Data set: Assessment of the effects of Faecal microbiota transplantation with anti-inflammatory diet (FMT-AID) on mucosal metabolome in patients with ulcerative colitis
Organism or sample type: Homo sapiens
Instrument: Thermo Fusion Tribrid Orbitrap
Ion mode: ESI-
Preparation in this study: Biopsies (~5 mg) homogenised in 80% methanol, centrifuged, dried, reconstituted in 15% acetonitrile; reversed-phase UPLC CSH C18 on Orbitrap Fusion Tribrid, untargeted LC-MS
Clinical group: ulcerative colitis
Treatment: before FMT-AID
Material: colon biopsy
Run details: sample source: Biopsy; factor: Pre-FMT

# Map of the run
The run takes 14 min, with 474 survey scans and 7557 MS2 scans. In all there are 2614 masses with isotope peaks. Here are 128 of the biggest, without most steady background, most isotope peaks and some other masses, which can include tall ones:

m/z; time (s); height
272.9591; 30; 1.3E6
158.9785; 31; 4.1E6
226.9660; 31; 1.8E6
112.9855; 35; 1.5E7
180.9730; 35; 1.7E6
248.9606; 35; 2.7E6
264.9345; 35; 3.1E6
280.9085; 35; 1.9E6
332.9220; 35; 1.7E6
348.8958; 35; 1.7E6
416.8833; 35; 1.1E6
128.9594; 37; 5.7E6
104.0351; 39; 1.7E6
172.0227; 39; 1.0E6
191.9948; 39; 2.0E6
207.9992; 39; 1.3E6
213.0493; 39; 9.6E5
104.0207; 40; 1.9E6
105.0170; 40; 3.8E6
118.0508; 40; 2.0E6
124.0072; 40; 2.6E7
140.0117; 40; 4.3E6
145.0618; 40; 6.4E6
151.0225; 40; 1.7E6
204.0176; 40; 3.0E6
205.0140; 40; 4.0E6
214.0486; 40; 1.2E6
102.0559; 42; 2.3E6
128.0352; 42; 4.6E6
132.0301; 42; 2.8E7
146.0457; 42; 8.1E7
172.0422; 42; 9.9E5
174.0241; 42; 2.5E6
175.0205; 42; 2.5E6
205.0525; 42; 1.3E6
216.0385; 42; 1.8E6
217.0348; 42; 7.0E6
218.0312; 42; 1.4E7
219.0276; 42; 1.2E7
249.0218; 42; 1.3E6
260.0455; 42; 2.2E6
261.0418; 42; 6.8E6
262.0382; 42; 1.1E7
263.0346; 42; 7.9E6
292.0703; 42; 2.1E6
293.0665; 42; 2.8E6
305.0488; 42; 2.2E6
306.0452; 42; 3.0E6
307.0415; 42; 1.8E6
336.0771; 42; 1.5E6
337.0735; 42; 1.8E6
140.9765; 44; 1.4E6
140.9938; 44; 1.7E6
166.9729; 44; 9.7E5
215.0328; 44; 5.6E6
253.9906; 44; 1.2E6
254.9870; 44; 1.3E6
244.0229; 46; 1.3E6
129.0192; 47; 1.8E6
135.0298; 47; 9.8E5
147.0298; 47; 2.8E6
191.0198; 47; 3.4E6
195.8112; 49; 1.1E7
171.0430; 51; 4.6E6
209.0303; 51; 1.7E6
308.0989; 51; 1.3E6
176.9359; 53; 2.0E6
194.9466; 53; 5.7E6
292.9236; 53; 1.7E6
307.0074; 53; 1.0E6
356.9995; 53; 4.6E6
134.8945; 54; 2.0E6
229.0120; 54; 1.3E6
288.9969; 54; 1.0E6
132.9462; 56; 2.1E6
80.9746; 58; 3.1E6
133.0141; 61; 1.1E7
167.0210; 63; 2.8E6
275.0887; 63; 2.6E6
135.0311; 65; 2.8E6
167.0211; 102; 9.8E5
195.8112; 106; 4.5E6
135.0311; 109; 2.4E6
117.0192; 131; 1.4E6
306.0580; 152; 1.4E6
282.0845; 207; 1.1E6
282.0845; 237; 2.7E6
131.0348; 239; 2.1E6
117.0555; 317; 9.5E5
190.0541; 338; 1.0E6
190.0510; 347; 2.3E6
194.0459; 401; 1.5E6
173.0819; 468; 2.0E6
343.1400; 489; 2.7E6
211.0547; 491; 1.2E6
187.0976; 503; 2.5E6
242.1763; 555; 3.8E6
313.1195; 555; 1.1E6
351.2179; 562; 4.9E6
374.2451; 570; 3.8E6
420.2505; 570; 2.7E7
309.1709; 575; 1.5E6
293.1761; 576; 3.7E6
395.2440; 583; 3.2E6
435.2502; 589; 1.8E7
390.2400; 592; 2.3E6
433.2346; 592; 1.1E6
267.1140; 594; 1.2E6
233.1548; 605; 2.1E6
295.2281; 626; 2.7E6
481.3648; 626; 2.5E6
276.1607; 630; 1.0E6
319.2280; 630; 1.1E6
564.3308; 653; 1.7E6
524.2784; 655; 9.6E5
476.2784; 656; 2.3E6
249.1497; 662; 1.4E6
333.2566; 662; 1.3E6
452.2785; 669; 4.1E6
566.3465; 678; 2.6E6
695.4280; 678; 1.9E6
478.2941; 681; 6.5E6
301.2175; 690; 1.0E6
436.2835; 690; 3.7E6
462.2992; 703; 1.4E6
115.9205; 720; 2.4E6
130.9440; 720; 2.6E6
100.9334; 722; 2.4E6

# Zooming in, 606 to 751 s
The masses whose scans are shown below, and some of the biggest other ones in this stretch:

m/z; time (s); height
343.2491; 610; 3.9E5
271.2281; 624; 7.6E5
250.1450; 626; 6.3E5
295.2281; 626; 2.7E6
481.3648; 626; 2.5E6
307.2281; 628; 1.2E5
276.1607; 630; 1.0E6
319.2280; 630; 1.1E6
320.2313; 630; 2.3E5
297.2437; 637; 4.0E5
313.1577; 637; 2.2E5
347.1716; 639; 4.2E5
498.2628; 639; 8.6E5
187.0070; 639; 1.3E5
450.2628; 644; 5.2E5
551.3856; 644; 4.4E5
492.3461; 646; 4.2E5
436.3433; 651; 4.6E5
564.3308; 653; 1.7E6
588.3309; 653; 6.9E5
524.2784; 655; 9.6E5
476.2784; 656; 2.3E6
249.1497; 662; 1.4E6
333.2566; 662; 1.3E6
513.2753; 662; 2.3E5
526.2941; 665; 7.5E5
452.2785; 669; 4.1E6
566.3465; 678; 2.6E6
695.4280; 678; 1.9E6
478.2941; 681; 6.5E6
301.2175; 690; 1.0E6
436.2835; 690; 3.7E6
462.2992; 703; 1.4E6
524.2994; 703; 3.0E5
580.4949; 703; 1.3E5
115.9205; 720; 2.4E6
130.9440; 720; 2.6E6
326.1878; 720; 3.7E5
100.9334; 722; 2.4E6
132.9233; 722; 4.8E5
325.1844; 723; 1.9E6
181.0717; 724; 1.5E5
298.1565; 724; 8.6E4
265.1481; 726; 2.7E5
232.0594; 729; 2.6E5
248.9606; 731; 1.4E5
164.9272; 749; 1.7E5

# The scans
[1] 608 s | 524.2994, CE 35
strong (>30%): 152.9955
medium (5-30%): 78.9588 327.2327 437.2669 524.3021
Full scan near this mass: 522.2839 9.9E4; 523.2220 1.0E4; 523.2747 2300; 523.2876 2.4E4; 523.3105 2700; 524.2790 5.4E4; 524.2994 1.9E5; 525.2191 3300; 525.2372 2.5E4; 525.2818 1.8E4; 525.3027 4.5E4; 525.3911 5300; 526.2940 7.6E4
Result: C24H48NO9P, seen as [M-H]-: LPS 18:0. Branching and the place of the chain on the backbone are not determined.
Annotated peaks: 524.3021: precursor; 437.2669: C21H42O7P- (loss of C3H5NO2); 152.9955: C3H6O5P-; 78.9588: O3P-

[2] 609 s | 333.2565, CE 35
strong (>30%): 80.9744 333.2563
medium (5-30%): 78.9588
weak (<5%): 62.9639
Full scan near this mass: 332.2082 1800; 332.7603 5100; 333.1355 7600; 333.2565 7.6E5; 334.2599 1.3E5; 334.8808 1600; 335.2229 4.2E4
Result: Likely formula C18H39O3P ([M-H]-, ion C18H38O3P-).
Possible structures for C18H39O3P [M-H]- (probability): CCCCCCCCCCCCCCCCCCO[PH](=O)O 0.29; octadecan-3-yl dihydrogen phosphite, CCCCCCCCCCCCCCCC(CC)OP(O)O 0.03; CC(C)CCCCCCCCCCCCCCCOP(O)O (in silico) 0.03; none of these 0.65
Annotated peaks: 333.2563: precursor; 80.9744: H2O3P-; 78.9588: O3P-

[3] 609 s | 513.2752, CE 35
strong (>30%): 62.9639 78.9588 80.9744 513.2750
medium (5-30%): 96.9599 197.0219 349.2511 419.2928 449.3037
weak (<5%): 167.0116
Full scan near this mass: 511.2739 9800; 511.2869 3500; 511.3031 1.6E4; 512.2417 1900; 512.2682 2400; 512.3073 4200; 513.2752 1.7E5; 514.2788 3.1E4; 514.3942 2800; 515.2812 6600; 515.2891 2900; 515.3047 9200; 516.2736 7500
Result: Precursor ion composition C23H47O8P2-; no structure assigned.
Annotated peaks: 513.2750: precursor; 419.2928: C22H44O5P- (loss of CH3O3P); 349.2511: C18H38O4P-; 167.0116: C4H8O5P-; 80.9744: H2O3P-; 78.9588: O3P-

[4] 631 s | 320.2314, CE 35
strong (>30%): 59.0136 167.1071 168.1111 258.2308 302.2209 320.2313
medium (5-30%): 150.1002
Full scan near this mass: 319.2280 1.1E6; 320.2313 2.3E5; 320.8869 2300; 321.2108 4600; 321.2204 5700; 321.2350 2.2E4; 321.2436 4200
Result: Tentatively the lipid FA 20:4;O (C20H32O3, [M-H]-). The selected precursor is its M+1 isotope peak.

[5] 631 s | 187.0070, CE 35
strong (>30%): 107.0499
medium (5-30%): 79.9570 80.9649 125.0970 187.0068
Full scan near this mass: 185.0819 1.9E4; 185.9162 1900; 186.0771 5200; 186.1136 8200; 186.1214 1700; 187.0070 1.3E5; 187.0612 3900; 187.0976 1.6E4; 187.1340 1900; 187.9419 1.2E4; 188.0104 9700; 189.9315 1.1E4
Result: Likely p-Cresol sulfate, Cc1ccc(OS(=O)(=O)O)cc1 (C7H8O4S, [M-H]-).
Possible structures for C7H8O4S [M-H]- (probability): p-Cresol sulfate, Cc1ccc(OS(=O)(=O)O)cc1 0.73; o-cresol sulfate, Cc1ccccc1OS(=O)(=O)O 0.05; none of these 0.22
Annotated peaks: 187.0068: precursor; 107.0499: C7H7O- (*Oc1ccc(C)cc1); 80.9649: HO3S-

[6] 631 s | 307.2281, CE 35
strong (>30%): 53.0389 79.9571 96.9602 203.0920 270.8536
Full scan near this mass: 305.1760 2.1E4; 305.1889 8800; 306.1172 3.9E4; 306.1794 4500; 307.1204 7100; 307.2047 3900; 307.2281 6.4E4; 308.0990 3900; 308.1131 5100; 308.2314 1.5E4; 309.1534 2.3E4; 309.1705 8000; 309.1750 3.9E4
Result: Tentative composition C19H31O3-. This scan alone may not settle the call. Some main peaks are unassigned, so the spectrum may be mixed.

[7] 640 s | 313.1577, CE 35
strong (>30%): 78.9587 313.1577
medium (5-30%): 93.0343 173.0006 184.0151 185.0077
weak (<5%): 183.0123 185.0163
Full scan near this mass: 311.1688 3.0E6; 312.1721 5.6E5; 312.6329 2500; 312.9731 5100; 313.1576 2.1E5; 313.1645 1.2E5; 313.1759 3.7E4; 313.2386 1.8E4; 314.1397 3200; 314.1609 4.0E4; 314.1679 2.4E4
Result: [M-H]- of C16H27O4P; a weak lead is decyl phenyl hydrogen phosphate, CCCCCCCCCCOP(=O)(O)Oc1ccccc1 or something close to it. Class: Organic phosphoric acids and derivatives.
Possible structures for C16H27O4P [M-H]- (probability): decyl phenyl hydrogen phosphate, CCCCCCCCCCOP(=O)(O)Oc1ccccc1 0.29; 8-methylnonyl phenyl hydrogen phosphate, CC(C)CCCCCCCOP(=O)(O)Oc1ccccc1 0.29; none of these 0.42
Annotated peaks: 313.1577: precursor; 173.0006: C6H6O4P-; 93.0343: C6H5O-; 78.9587: O3P-

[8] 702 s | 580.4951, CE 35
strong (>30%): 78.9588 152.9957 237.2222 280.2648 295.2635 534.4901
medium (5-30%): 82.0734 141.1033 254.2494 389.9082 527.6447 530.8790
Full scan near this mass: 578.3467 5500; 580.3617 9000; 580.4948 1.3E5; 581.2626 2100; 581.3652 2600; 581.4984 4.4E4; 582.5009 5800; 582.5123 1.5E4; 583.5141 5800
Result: The ion is C35H66NO5-.

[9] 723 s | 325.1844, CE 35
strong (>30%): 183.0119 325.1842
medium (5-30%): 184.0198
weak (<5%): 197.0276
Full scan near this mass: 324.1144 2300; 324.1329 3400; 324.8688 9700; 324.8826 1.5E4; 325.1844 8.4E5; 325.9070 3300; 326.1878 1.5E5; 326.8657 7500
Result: [M-H]- of C18H30O3S; a weak lead is 4-dodecan-6-ylbenzenesulfonic acid, CCCCCCC(CCCCC)c1ccc(S(=O)(=O)O)cc1 or something close to it.
Annotated peaks: 325.1842: precursor; 197.0276: C9H9O3S-; 184.0198: C8H8O3S-•; 183.0119: C8H7O3S-

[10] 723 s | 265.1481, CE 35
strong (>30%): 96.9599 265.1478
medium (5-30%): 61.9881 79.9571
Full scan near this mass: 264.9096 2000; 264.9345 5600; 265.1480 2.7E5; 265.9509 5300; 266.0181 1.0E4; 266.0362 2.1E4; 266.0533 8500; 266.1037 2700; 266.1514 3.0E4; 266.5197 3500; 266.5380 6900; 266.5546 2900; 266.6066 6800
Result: [M-H]- of C12H26O4S; probably Dodecyl sulfate, CCCCCCCCCCCCOS(=O)(=O)O or a near isomer. Class: Organic sulfuric acids and derivatives.
Possible structures for C12H26O4S [M-H]- (probability): Dodecyl sulfate, CCCCCCCCCCCCOS(=O)(=O)O 0.45; none of these 0.55
Annotated peaks: 265.1478: precursor; 96.9599: HO4S-

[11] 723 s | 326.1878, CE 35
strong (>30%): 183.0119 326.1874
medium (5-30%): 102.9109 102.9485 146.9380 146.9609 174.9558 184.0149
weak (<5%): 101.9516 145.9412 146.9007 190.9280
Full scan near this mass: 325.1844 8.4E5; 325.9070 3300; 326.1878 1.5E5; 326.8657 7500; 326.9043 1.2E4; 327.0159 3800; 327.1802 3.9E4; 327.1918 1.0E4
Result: The ion is C18H29O3S-. The selected precursor is its M+1 isotope peak.

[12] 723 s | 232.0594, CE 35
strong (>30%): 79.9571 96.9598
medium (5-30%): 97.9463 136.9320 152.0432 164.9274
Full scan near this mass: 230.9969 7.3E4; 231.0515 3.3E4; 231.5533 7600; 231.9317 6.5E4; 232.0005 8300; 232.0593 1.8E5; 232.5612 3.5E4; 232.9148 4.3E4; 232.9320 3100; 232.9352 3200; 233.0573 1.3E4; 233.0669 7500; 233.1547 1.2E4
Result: Likely multiply charged ion. Another ion of the same compound would help confirm this.

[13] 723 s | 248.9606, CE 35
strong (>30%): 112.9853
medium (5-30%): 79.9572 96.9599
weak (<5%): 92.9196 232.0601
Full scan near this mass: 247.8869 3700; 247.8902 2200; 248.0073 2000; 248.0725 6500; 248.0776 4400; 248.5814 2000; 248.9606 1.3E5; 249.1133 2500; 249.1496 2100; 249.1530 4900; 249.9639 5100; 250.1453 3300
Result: Likely inorganic or metal-containing ion. This scan alone may not settle the call.

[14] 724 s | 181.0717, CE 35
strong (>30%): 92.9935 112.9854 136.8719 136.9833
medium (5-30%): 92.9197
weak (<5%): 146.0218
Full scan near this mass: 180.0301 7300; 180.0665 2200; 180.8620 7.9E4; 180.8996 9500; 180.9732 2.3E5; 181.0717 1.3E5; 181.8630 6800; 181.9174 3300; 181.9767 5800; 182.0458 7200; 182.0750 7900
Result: Tentative composition C6H13O6-. Some main peaks are unassigned, so the spectrum may be mixed. The spectrum may be mixed.

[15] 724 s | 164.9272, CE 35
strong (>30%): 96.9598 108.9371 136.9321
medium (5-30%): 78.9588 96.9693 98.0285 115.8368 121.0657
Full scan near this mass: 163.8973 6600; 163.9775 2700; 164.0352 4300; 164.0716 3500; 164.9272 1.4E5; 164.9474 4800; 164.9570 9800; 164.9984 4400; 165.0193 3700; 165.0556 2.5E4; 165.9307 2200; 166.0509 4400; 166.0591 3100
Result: Likely inorganic or metal-containing ion.

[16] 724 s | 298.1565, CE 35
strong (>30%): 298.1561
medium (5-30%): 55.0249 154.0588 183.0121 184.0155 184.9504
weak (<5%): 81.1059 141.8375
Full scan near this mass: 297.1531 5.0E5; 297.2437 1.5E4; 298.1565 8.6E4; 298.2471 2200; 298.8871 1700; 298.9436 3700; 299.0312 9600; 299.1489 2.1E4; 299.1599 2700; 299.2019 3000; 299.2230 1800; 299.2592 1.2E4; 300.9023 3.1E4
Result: The ion is C16H25O3S-. The selected precursor is its M+1 isotope peak.

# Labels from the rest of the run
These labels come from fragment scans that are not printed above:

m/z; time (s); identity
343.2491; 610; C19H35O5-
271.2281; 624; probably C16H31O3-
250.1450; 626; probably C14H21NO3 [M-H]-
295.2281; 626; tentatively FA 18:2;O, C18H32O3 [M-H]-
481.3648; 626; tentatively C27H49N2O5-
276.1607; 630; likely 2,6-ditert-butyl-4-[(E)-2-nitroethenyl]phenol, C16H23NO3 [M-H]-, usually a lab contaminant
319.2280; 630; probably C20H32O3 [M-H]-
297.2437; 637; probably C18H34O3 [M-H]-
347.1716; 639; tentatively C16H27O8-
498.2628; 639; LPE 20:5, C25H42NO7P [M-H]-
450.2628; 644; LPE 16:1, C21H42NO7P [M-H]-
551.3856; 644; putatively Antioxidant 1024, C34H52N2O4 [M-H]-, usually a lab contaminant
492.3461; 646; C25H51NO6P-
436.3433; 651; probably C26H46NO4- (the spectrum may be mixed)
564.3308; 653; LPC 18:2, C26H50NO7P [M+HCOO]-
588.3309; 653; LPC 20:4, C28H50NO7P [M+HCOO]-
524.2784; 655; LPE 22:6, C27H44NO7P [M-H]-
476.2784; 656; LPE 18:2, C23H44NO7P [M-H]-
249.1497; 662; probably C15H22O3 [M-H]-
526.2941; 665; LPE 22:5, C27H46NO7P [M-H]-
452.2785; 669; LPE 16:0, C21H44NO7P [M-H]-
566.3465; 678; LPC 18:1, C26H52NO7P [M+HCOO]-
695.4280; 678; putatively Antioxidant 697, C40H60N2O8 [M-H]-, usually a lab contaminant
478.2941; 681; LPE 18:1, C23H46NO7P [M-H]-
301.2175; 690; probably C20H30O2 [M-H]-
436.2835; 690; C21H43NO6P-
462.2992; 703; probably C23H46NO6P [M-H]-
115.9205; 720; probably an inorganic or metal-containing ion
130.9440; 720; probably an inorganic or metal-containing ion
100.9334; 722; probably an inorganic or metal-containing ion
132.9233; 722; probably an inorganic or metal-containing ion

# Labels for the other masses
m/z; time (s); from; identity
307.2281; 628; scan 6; tentatively C19H31O3- (the spectrum may be mixed)
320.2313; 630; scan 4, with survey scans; probably an isotope peak of 319.2280
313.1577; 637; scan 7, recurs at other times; tentatively decyl phenyl hydrogen phosphate or an isomer, C16H27O4P [M-H]- (perhaps background, or a peak's tail)
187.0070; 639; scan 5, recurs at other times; likely p-Cresol sulfate, C7H8O4S [M-H]- (perhaps background, or a peak's tail)
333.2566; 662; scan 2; probably C18H39O3P [M-H]-
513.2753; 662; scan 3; C23H47O8P2-
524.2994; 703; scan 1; putatively LPS 18:0, C24H48NO9P [M-H]-
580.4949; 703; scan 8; probably C35H66NO5-
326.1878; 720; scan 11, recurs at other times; perhaps an isotope peak of C18H29O3S- (perhaps background, or a peak's tail)
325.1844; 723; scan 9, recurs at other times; tentatively 4-dodecan-6-ylbenzenesulfonic acid or an isomer, C18H30O3S [M-H]-, usually a lab contaminant (perhaps background, or a peak's tail)
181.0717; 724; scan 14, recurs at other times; tentatively C6H13O6- (the spectrum may be mixed) (perhaps background, or a peak's tail)
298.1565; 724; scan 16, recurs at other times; perhaps an isotope peak of C16H25O3S- (perhaps background, or a peak's tail)
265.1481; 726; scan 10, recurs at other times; likely Dodecyl sulfate or an isomer, C12H26O4S [M-H]-, usually a lab contaminant (perhaps background, or a peak's tail)
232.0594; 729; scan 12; probably a multiply charged ion
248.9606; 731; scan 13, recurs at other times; probably an inorganic or metal-containing ion (perhaps background, or a peak's tail)
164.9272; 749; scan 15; probably an inorganic or metal-containing ion